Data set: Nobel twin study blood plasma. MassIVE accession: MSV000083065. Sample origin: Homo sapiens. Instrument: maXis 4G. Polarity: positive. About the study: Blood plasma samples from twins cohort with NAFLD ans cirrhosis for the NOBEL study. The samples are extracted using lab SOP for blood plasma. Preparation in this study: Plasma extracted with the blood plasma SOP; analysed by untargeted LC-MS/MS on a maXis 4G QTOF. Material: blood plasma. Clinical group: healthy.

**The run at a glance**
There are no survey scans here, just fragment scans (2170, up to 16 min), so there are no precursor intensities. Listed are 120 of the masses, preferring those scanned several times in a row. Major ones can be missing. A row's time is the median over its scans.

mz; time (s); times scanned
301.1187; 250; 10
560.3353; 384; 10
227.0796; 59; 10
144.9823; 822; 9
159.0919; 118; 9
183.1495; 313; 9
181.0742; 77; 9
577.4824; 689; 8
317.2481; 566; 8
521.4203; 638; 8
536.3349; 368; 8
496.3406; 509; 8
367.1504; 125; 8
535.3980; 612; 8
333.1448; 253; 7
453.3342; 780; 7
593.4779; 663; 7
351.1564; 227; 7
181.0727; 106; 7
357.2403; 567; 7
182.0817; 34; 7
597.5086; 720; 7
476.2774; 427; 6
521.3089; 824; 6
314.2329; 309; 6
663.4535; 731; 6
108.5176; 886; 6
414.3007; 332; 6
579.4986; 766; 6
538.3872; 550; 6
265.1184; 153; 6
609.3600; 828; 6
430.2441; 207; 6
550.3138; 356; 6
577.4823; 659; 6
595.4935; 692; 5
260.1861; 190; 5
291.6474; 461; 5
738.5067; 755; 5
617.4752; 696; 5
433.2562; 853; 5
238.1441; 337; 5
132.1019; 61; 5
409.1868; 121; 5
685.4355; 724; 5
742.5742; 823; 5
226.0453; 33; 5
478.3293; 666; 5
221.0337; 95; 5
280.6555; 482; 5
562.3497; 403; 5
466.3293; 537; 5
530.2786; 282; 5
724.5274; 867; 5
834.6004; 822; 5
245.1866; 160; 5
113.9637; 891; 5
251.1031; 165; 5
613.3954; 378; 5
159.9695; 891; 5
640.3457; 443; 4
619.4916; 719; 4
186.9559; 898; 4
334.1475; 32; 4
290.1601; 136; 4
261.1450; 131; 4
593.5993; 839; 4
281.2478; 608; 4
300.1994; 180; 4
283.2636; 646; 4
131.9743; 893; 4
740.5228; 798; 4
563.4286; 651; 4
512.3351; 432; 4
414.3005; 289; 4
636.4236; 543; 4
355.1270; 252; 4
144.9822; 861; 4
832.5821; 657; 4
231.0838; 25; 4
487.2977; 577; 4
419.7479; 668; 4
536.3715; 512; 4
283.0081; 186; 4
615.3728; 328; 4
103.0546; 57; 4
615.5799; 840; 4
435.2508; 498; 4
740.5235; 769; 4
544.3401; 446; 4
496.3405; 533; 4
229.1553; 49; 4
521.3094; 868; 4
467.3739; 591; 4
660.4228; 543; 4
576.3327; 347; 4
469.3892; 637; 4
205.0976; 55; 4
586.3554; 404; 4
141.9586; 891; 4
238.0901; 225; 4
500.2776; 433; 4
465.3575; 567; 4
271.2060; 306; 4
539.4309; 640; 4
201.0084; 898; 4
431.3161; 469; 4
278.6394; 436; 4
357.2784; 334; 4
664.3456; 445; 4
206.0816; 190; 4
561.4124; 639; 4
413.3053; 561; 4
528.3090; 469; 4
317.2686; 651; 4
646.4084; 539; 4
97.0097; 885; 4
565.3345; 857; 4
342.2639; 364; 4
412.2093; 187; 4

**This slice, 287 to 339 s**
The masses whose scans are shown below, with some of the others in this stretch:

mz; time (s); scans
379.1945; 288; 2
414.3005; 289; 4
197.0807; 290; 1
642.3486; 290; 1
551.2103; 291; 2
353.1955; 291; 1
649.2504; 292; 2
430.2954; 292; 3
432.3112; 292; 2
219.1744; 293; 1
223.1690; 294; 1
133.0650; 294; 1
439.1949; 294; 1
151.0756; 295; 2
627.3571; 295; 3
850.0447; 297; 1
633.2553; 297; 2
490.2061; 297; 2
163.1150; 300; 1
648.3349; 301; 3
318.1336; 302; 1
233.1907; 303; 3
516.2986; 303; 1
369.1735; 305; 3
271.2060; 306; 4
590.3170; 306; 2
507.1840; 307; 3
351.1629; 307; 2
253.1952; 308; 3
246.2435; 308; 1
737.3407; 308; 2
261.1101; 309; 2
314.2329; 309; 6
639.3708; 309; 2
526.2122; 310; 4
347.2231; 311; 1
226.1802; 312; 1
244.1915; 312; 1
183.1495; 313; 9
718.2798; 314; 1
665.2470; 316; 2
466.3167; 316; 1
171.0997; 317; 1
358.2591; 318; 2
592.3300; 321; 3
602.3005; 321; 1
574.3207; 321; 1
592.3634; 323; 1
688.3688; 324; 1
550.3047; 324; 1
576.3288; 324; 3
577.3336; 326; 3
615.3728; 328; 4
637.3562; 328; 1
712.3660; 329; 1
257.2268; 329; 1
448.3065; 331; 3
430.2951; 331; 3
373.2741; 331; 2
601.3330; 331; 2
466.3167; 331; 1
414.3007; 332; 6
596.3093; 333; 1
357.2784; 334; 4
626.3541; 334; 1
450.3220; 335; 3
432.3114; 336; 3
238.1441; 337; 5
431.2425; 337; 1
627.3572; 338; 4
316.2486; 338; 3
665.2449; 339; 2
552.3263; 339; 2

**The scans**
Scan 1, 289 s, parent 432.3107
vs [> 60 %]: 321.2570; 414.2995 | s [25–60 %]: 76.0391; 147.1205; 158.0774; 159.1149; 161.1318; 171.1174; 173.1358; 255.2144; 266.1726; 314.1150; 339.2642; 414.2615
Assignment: Ion formula C26H42NO4+; adduct and structure open. Some main peaks are unassigned, so the spectrum may be mixed.

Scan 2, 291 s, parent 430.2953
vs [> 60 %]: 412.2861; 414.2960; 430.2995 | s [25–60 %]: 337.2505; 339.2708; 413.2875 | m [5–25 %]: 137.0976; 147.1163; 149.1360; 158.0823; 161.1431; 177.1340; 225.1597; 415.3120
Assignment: Small ions: 147.1163 C11H15+.

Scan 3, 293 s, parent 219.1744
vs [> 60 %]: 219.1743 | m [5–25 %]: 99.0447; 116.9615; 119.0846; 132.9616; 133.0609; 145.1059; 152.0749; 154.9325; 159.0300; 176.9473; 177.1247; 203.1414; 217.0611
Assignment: Best ion formula, uncertain: C15H23O+. This spectrum alone may not be enough to confirm it.

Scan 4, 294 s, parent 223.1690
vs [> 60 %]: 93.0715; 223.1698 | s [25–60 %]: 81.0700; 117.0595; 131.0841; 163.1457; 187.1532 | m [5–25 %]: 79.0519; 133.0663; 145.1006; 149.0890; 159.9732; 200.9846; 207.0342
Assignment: Best ion formula, uncertain: C14H23O2+. Some main peaks are unassigned, so the spectrum may be mixed.

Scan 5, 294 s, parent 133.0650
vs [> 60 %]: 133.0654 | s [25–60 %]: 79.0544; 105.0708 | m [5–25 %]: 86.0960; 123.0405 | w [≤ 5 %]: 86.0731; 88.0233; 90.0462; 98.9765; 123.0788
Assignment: Losses from the precursor: CO to 105.0708. Small ions: 86.0960 C5H12N+, 79.0544 C6H7+. Commonly read as 86.0960 (leucine or isoleucine immonium), though other structures fit.

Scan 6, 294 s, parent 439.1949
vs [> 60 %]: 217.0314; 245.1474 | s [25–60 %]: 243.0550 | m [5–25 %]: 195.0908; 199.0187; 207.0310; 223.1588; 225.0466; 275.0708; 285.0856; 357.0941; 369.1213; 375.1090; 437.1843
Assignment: Best ion formula, uncertain: C20H32NaO9+. This scan alone may not settle the call. Some main peaks are unassigned, so the spectrum may be mixed.

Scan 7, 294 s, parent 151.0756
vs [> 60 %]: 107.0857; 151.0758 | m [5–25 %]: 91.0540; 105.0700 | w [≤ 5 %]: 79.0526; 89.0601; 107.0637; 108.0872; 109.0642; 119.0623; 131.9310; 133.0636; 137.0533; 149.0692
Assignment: Ion formula C9H11O2+; adduct and structure open. Possibly formed in the source.
Fragment ions: m/z 151.0758 C9H11O2+ (precursor); m/z 107.0857 C8H11+ loss of CO2; m/z 105.0700 C8H9+ loss of CH2O2; m/z 91.0540 C7H7+ loss of C2H4O2

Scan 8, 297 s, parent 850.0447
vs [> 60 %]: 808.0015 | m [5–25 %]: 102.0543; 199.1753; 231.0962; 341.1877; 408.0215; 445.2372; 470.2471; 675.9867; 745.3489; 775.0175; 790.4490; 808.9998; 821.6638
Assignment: Small ions: 102.0543 C4H8NO2+.

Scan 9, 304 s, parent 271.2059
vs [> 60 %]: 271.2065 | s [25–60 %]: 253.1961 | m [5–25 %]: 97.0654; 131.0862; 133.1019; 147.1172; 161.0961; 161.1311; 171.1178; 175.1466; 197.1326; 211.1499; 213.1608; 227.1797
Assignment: Ion formula C19H27O+; adduct and structure open.
Fragment ions: m/z 271.2065 C19H27O+ (precursor); m/z 253.1961 C19H25+ loss of H2O; m/z 227.1797 C17H23+ loss of C2H4O; m/z 197.1326 C15H17+ loss of C4H10O; m/z 161.0961 C11H13O+; m/z 147.1172 C11H15+; m/z 133.1019 C10H13+; m/z 131.0862 C10H11+; m/z 97.0654 C6H9O+

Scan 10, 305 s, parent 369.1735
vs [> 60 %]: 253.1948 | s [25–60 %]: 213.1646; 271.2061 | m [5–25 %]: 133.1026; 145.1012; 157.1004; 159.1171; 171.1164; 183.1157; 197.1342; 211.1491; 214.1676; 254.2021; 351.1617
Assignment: Neutral formula C19H28O5S ([M+H]+); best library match dehydroepiandrosterone sulfate, SMILES CC12CCC3C(CC=C4CC(OS(=O)(=O)O)CCC43C)C1CCC2=O.
Fragment ions: m/z 351.1617 C19H27O4S+ loss of H2O; m/z 271.2061 C19H27O+ (*C1CCC2(C)C(=CCC3C4CCC(=O)C4(C)CCC32)C1); m/z 213.1646 C16H21+; m/z 171.1164 C13H15+; m/z 159.1171 C12H15+; m/z 157.1004 C12H13+; m/z 145.1012 C11H13+

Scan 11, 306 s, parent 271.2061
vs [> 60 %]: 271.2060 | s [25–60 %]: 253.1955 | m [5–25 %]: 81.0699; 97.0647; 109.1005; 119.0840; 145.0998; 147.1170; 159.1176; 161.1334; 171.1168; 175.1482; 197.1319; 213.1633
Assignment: Ion formula C19H27O+; adduct and structure open. Likely class: Steroids and steroid derivatives.
Fragment ions: m/z 271.2060 C19H27O+ (precursor); m/z 253.1955 C19H25+ loss of H2O; m/z 213.1633 C16H21+ loss of C3H6O; m/z 197.1319 C15H17+ loss of C4H10O; m/z 175.1482 C13H19+ loss of C6H8O; m/z 171.1168 C13H15+; m/z 161.1334 C12H17+; m/z 159.1176 C12H15+; m/z 147.1170 C11H15+; m/z 109.1005 C8H13+; m/z 97.0647 C6H9O+; m/z 81.0699 C6H9+

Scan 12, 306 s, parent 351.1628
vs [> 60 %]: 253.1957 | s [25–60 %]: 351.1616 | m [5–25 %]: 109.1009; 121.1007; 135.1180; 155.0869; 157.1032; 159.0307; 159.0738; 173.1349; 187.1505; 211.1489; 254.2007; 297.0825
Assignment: Elutes with scan 10, and together they fit one molecule, C19H28O5S, as [M+H]+ there and [M+H-H2O]+ here. So this ion is probably C19H27O4S+.
Fragment ions: m/z 351.1616 C19H27O4S+ (precursor); m/z 253.1957 C19H25+ loss of H2O4S; m/z 211.1489 C16H19+; m/z 187.1505 C11H23S+; m/z 173.1349 C10H21S+; m/z 121.1007 C9H13+; m/z 109.1009 C8H13+

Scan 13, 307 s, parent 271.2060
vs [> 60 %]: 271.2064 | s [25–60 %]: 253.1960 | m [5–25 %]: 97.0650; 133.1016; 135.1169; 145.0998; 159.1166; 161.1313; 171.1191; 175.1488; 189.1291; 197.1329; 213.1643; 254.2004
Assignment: Ion formula C19H27O+; adduct and structure open.
Fragment ions: m/z 271.2064 C19H27O+ (precursor); m/z 253.1960 C19H25+ loss of H2O; m/z 213.1643 C16H21+ loss of C3H6O; m/z 197.1329 C15H17+ loss of C4H10O; m/z 175.1488 C13H19+ loss of C6H8O; m/z 159.1166 C12H15+; m/z 135.1169 C10H15+; m/z 133.1016 C10H13+; m/z 97.0650 C6H9O+
Candidates, with the chance of each: 25% CC12CCC3C(C=CC4=CCCCC43C)C1CCC2=O as [M+H]+; 10% Dehydroepiandrosterone, CC12CCC3C(CC=C4CC(O)CCC43C)C1CCC2=O as [M+H-H2O]+; 4% CC12CCC3C(C(O)C=C4CCCCC43C)C1CCC2=O as [M+H-H2O]+; 61% other

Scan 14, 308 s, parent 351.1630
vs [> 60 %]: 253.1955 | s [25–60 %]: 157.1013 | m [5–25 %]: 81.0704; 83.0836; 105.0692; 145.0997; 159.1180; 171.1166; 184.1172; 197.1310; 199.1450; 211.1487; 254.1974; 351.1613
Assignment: Comes out with scan 10, and together they fit one molecule, C19H28O5S, as [M+H]+ there and [M+H-H2O]+ here. That would make the ion C19H27O4S+.
Fragment ions: m/z 351.1613 C19H27O4S+ (precursor); m/z 253.1955 C19H25+ loss of H2O4S; m/z 211.1487 C16H19+; m/z 171.1166 C13H15+; m/z 157.1013 C12H13+; m/z 105.0692 C8H9+; m/z 81.0704 C6H9+
Candidates for C19H28O5S [M+H-H2O]+, with the chance of each: 10% dehydroepiandrosterone sulfate, CC12CCC3C(CC=C4CC(OS(=O)(=O)O)CCC43C)C1CCC2=O; 90% other

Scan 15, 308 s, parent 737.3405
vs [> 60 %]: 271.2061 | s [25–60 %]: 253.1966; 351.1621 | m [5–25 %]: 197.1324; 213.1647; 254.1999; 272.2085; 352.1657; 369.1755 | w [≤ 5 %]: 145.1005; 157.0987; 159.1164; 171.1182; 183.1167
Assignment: Appears at about the same time as scan 10, and the two masses fit one molecule, C19H28O5S, as [M+H]+ there and [2M+H]+ here. The ion is then C38H57O10S2+.
Fragment ions: m/z 351.1621 C19H27O4S+; m/z 271.2061 C19H27O+; m/z 213.1647 C16H21+; m/z 197.1324 C15H17+; m/z 183.1167 C14H15+

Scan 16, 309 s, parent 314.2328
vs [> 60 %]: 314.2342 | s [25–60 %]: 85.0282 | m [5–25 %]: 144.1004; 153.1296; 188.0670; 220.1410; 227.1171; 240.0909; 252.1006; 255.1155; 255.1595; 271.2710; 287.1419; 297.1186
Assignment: [M+H]+ of CAR 10:1, C17H31NO4 (rule-based lipid annotation). Double-bond position and branching are not determined.
Fragment ions: m/z 314.2342 C17H32NO4+ (precursor); m/z 255.1595 C14H23O4+ loss of C3H9N; m/z 85.0282 C4H5O2+

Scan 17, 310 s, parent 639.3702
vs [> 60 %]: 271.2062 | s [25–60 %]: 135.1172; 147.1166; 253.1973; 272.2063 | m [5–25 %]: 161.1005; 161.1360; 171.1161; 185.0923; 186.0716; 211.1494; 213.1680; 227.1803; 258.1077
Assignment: Small ions: 171.1161 C13H15+, 147.1166 C11H15+, 135.1172 C10H15+.

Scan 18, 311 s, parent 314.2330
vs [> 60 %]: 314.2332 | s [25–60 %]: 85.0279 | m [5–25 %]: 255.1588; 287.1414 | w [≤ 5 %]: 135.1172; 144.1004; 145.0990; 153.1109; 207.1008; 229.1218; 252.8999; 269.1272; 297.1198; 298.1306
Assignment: Fragments are those of a acylcarnitine. Mass fits CAR 10:1, C17H31NO4, as [M+H]+.
Fragment ions: m/z 314.2332 C17H32NO4+ (precursor); m/z 255.1588 C14H23O4+ loss of C3H9N; m/z 135.1172 C10H15+; m/z 85.0279 C4H5O2+

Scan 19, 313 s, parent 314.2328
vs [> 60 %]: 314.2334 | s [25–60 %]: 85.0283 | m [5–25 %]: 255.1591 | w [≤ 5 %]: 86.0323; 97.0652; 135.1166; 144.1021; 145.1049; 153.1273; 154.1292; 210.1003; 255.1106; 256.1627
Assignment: acylcarnitine; CAR 10:1; C17H31NO4; [M+H]+.
Fragment ions: m/z 314.2334 C17H32NO4+ (precursor); m/z 255.1591 C14H23O4+ loss of C3H9N; m/z 153.1273 C10H17O+; m/z 135.1166 C10H15+; m/z 85.0283 C4H5O2+

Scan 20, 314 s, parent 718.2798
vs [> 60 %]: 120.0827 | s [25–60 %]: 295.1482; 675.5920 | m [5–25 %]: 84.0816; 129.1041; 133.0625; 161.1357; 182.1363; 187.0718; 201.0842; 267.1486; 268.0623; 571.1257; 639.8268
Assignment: No confident match or formula.

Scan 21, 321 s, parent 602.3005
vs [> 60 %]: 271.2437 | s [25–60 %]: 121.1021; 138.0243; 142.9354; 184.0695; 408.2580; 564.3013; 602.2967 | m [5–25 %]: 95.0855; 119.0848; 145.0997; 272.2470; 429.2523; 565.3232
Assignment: Small ions: 95.0855 C7H11+.

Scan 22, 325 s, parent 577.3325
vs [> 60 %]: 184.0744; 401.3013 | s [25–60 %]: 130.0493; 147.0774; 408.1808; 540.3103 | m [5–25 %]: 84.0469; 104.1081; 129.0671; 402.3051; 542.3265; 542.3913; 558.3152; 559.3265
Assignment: Best ion formula, uncertain: C28H51NO9P+. The selected precursor is its M+1 isotope peak.

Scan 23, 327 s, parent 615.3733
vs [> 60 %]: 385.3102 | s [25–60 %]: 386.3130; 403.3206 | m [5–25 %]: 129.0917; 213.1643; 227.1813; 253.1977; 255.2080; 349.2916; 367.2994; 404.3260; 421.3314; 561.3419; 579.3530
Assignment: Likely formula C32H54O11 ([M+H]+, ion C32H55O11+).
Fragment ions: m/z 579.3530 C32H51O9+ loss of 2 H2O; m/z 561.3419 C32H49O8+ loss of 3 H2O; m/z 421.3314 C26H45O4+; m/z 403.3206 C26H43O3+; m/z 385.3102 C26H41O2+; m/z 213.1643 C16H21+; m/z 129.0917 C7H13O2+

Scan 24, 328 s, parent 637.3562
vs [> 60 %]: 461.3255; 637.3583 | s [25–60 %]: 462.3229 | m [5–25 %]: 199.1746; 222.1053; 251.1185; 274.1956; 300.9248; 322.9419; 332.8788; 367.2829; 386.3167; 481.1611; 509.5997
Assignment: Elutes with scan 23, and together they fit one molecule, C32H54O11, as [M+H]+ there and [M+Na]+ here. From this scan alone: Losses from the precursor: C6H8O6 to 461.3255.

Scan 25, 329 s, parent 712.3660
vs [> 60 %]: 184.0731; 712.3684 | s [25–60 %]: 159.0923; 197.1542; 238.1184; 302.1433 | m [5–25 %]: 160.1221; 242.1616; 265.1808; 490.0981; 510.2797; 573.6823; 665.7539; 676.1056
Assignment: Small ions: 159.0923 C10H11N2+. Commonly read as 159.0923 (tryptophan immonium), though other structures fit.

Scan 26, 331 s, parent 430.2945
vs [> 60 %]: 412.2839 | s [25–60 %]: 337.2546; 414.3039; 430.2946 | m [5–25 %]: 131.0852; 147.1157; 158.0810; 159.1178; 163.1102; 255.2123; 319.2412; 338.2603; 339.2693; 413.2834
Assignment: Ion formula C26H40NO4+; adduct and structure open.
Fragment ions: m/z 430.2946 C26H40NO4+ (precursor); m/z 412.2839 C26H38NO3+ loss of H2O; m/z 339.2693 C24H35O+ loss of C2H5NO3; m/z 319.2412 C24H31+; m/z 159.1178 C12H15+; m/z 158.0810 C7H12NO3+; m/z 131.0852 C10H11+

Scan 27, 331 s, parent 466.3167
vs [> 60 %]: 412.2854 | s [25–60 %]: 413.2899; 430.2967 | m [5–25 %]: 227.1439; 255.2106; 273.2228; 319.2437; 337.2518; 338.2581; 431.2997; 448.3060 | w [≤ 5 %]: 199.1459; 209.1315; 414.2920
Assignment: Putatively glycocholic acid (C26H43NO6, [M+H]+): CC(CCC(=O)NCC(=O)O)C1CCC2C3C(O)CC4CC(O)CCC4(C)C3CC(O)C12C.
Fragment ions: m/z 448.3060 C26H42NO5+ loss of H2O; m/z 430.2967 C26H40NO4+ loss of 2 H2O; m/z 412.2854 C26H38NO3+ loss of 3 H2O; m/z 337.2518 C24H33O+; m/z 227.1439 C16H19O+; m/z 209.1315 C16H17+

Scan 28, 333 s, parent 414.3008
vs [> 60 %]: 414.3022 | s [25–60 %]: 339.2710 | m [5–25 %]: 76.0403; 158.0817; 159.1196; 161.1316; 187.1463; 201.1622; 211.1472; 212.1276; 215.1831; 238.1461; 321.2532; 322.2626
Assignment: Ion formula C26H40NO3+; adduct and structure open. This scan alone may not settle the call.

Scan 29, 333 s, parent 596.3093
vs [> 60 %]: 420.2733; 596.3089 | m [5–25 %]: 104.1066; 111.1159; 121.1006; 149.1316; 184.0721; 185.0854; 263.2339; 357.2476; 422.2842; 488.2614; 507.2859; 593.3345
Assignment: Small ions: 121.1006 C9H13+, 104.1066 C5H14NO+. Commonly read as 104.1066 (choline), though other structures fit.

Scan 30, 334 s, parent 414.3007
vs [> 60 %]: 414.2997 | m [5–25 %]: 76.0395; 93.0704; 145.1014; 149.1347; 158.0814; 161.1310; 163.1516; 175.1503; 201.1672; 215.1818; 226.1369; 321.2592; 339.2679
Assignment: Ion formula C26H40NO3+; adduct and structure open. Possibly formed in the source.

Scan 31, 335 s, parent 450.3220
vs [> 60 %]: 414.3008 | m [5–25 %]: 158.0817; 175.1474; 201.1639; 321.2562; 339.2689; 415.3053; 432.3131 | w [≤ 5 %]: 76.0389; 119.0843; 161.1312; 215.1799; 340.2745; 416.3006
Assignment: Glycoursodeoxycholic acid, C26H43NO5, [M+H]+, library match (level 2). SMILES CC(CCC(=O)NCC(=O)O)C1CCC2C3C(O)CC4CC(O)CCC4(C)C3CCC12C The spectrum does not separate it from glycodeoxycholic acid (CC(CCC(=O)NCC(=O)O)C1CCC2C3CCC4CC(O)CCC4(C)C3CC(O)C12C).
Fragment ions: m/z 414.3008 C26H40NO3+ loss of 2 H2O; m/z 339.2689 C24H35O+; m/z 215.1799 C16H23+; m/z 201.1639 C15H21+; m/z 175.1474 C13H19+; m/z 158.0817 C7H12NO3+

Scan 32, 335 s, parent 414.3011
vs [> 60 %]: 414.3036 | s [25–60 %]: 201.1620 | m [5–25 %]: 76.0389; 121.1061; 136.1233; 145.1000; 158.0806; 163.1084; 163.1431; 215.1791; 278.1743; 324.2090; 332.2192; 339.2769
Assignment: Small ions: 76.0389 C2H6NO2+.

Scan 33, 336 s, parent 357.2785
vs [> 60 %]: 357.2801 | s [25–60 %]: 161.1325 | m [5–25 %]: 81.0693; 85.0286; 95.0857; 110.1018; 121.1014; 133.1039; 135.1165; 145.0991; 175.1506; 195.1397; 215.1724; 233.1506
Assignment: Ion formula C24H37O2+; adduct and structure open.

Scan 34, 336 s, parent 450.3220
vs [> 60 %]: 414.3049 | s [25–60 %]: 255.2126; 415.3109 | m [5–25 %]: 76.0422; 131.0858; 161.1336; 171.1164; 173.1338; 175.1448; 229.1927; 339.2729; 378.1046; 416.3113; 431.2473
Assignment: Ion formula C26H44NO5+; adduct and structure open.

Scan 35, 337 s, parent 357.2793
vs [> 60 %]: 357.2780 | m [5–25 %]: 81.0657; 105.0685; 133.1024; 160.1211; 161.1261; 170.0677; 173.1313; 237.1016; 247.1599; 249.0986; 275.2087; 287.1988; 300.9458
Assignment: Ion formula C24H37O2+; adduct and structure open. This scan alone may not settle the call. Some main peaks are unassigned, so the spectrum may be mixed.

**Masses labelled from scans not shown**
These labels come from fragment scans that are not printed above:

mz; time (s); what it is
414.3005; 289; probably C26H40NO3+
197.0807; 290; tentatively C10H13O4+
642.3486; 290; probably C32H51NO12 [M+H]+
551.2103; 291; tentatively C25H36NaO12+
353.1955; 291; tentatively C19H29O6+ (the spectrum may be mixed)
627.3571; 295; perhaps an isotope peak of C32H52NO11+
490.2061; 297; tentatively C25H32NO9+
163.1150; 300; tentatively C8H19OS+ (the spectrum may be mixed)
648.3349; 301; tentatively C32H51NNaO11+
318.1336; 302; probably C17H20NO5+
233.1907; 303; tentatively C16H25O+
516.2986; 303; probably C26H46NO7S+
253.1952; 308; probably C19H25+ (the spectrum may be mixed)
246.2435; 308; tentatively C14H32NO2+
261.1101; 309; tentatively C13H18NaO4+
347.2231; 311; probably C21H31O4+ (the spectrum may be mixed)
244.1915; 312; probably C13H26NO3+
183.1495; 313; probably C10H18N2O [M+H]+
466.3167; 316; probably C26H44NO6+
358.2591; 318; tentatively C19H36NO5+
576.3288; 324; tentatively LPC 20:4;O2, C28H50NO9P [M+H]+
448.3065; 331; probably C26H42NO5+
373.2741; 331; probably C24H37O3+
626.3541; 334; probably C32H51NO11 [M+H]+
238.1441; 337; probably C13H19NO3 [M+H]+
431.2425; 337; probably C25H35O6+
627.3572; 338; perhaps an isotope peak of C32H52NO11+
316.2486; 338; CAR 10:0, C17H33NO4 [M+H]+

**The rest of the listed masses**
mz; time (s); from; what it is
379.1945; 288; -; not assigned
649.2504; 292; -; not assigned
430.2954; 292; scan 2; not assigned
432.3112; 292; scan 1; probably C26H42NO4+ (the spectrum may be mixed)
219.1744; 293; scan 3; tentatively C15H23O+
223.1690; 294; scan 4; tentatively C14H23O2+ (the spectrum may be mixed)
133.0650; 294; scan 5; not assigned
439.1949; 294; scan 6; tentatively C20H32NaO9+ (the spectrum may be mixed)
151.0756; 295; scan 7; C9H11O2+
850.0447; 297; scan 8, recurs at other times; not assigned (perhaps background, or a peak's tail)
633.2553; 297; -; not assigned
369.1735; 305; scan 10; putatively dehydroepiandrosterone sulfate, C19H28O5S [M+H]+
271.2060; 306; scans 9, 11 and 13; C19H27O+
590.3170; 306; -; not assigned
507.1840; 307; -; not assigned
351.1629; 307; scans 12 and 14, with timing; probably [M+H-H2O]+ of the molecule that gives 369.1735 (putatively dehydroepiandrosterone sulfate)
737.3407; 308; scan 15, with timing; probably [2M+H]+ of the molecule that gives 369.1735 (putatively dehydroepiandrosterone sulfate)
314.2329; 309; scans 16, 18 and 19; CAR 10:1, C17H31NO4 [M+H]+
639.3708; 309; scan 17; not assigned
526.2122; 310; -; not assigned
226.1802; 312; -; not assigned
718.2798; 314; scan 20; not assigned
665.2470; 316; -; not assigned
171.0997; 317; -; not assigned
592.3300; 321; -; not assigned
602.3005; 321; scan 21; not assigned
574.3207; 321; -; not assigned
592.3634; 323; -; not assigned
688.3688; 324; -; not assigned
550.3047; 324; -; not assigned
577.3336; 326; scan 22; perhaps an isotope peak of C28H51NO9P+
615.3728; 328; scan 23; probably C32H54O11 [M+H]+
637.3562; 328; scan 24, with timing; probably [M+Na]+ of the molecule that gives 615.3728 (C32H54O11)
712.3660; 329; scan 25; not assigned
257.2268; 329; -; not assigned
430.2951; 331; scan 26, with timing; probably [M+H-2H2O]+ of the molecule that gives 466.3167 (putatively glycocholic acid)
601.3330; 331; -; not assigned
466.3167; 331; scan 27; putatively glycocholic acid, C26H43NO6 [M+H]+
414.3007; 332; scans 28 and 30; probably C26H40NO3+
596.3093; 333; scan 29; not assigned
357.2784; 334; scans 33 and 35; probably C24H37O2+
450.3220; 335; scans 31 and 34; putatively Glycoursodeoxycholic acid or an isomer, C26H43NO5 [M+H]+
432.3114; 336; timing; probably [M+H-H2O]+ of the molecule that gives 450.3220 (putatively Glycoursodeoxycholic acid or an isomer)
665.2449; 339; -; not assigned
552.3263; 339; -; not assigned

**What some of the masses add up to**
- At 305 s, 3 masses probably come from one molecule, putatively dehydroepiandrosterone sulfate (C19H28O5S): 369.1735 [M+H]+, 351.1629 [M+H-H2O]+ and 737.3407 [2M+H]+.
- At 328 s, 2 masses probably come from one molecule, C32H54O11: 615.3728 [M+H]+ and 637.3562 [M+Na]+.
- At 331 s, 2 masses probably come from one molecule, putatively glycocholic acid (C26H43NO6): 466.3167 [M+H]+ and 430.2951 [M+H-2H2O]+.
- At 335 s, 2 masses probably come from one molecule, putatively Glycoursodeoxycholic acid or an isomer (C26H43NO5): 450.3220 [M+H]+ and 432.3114 [M+H-H2O]+.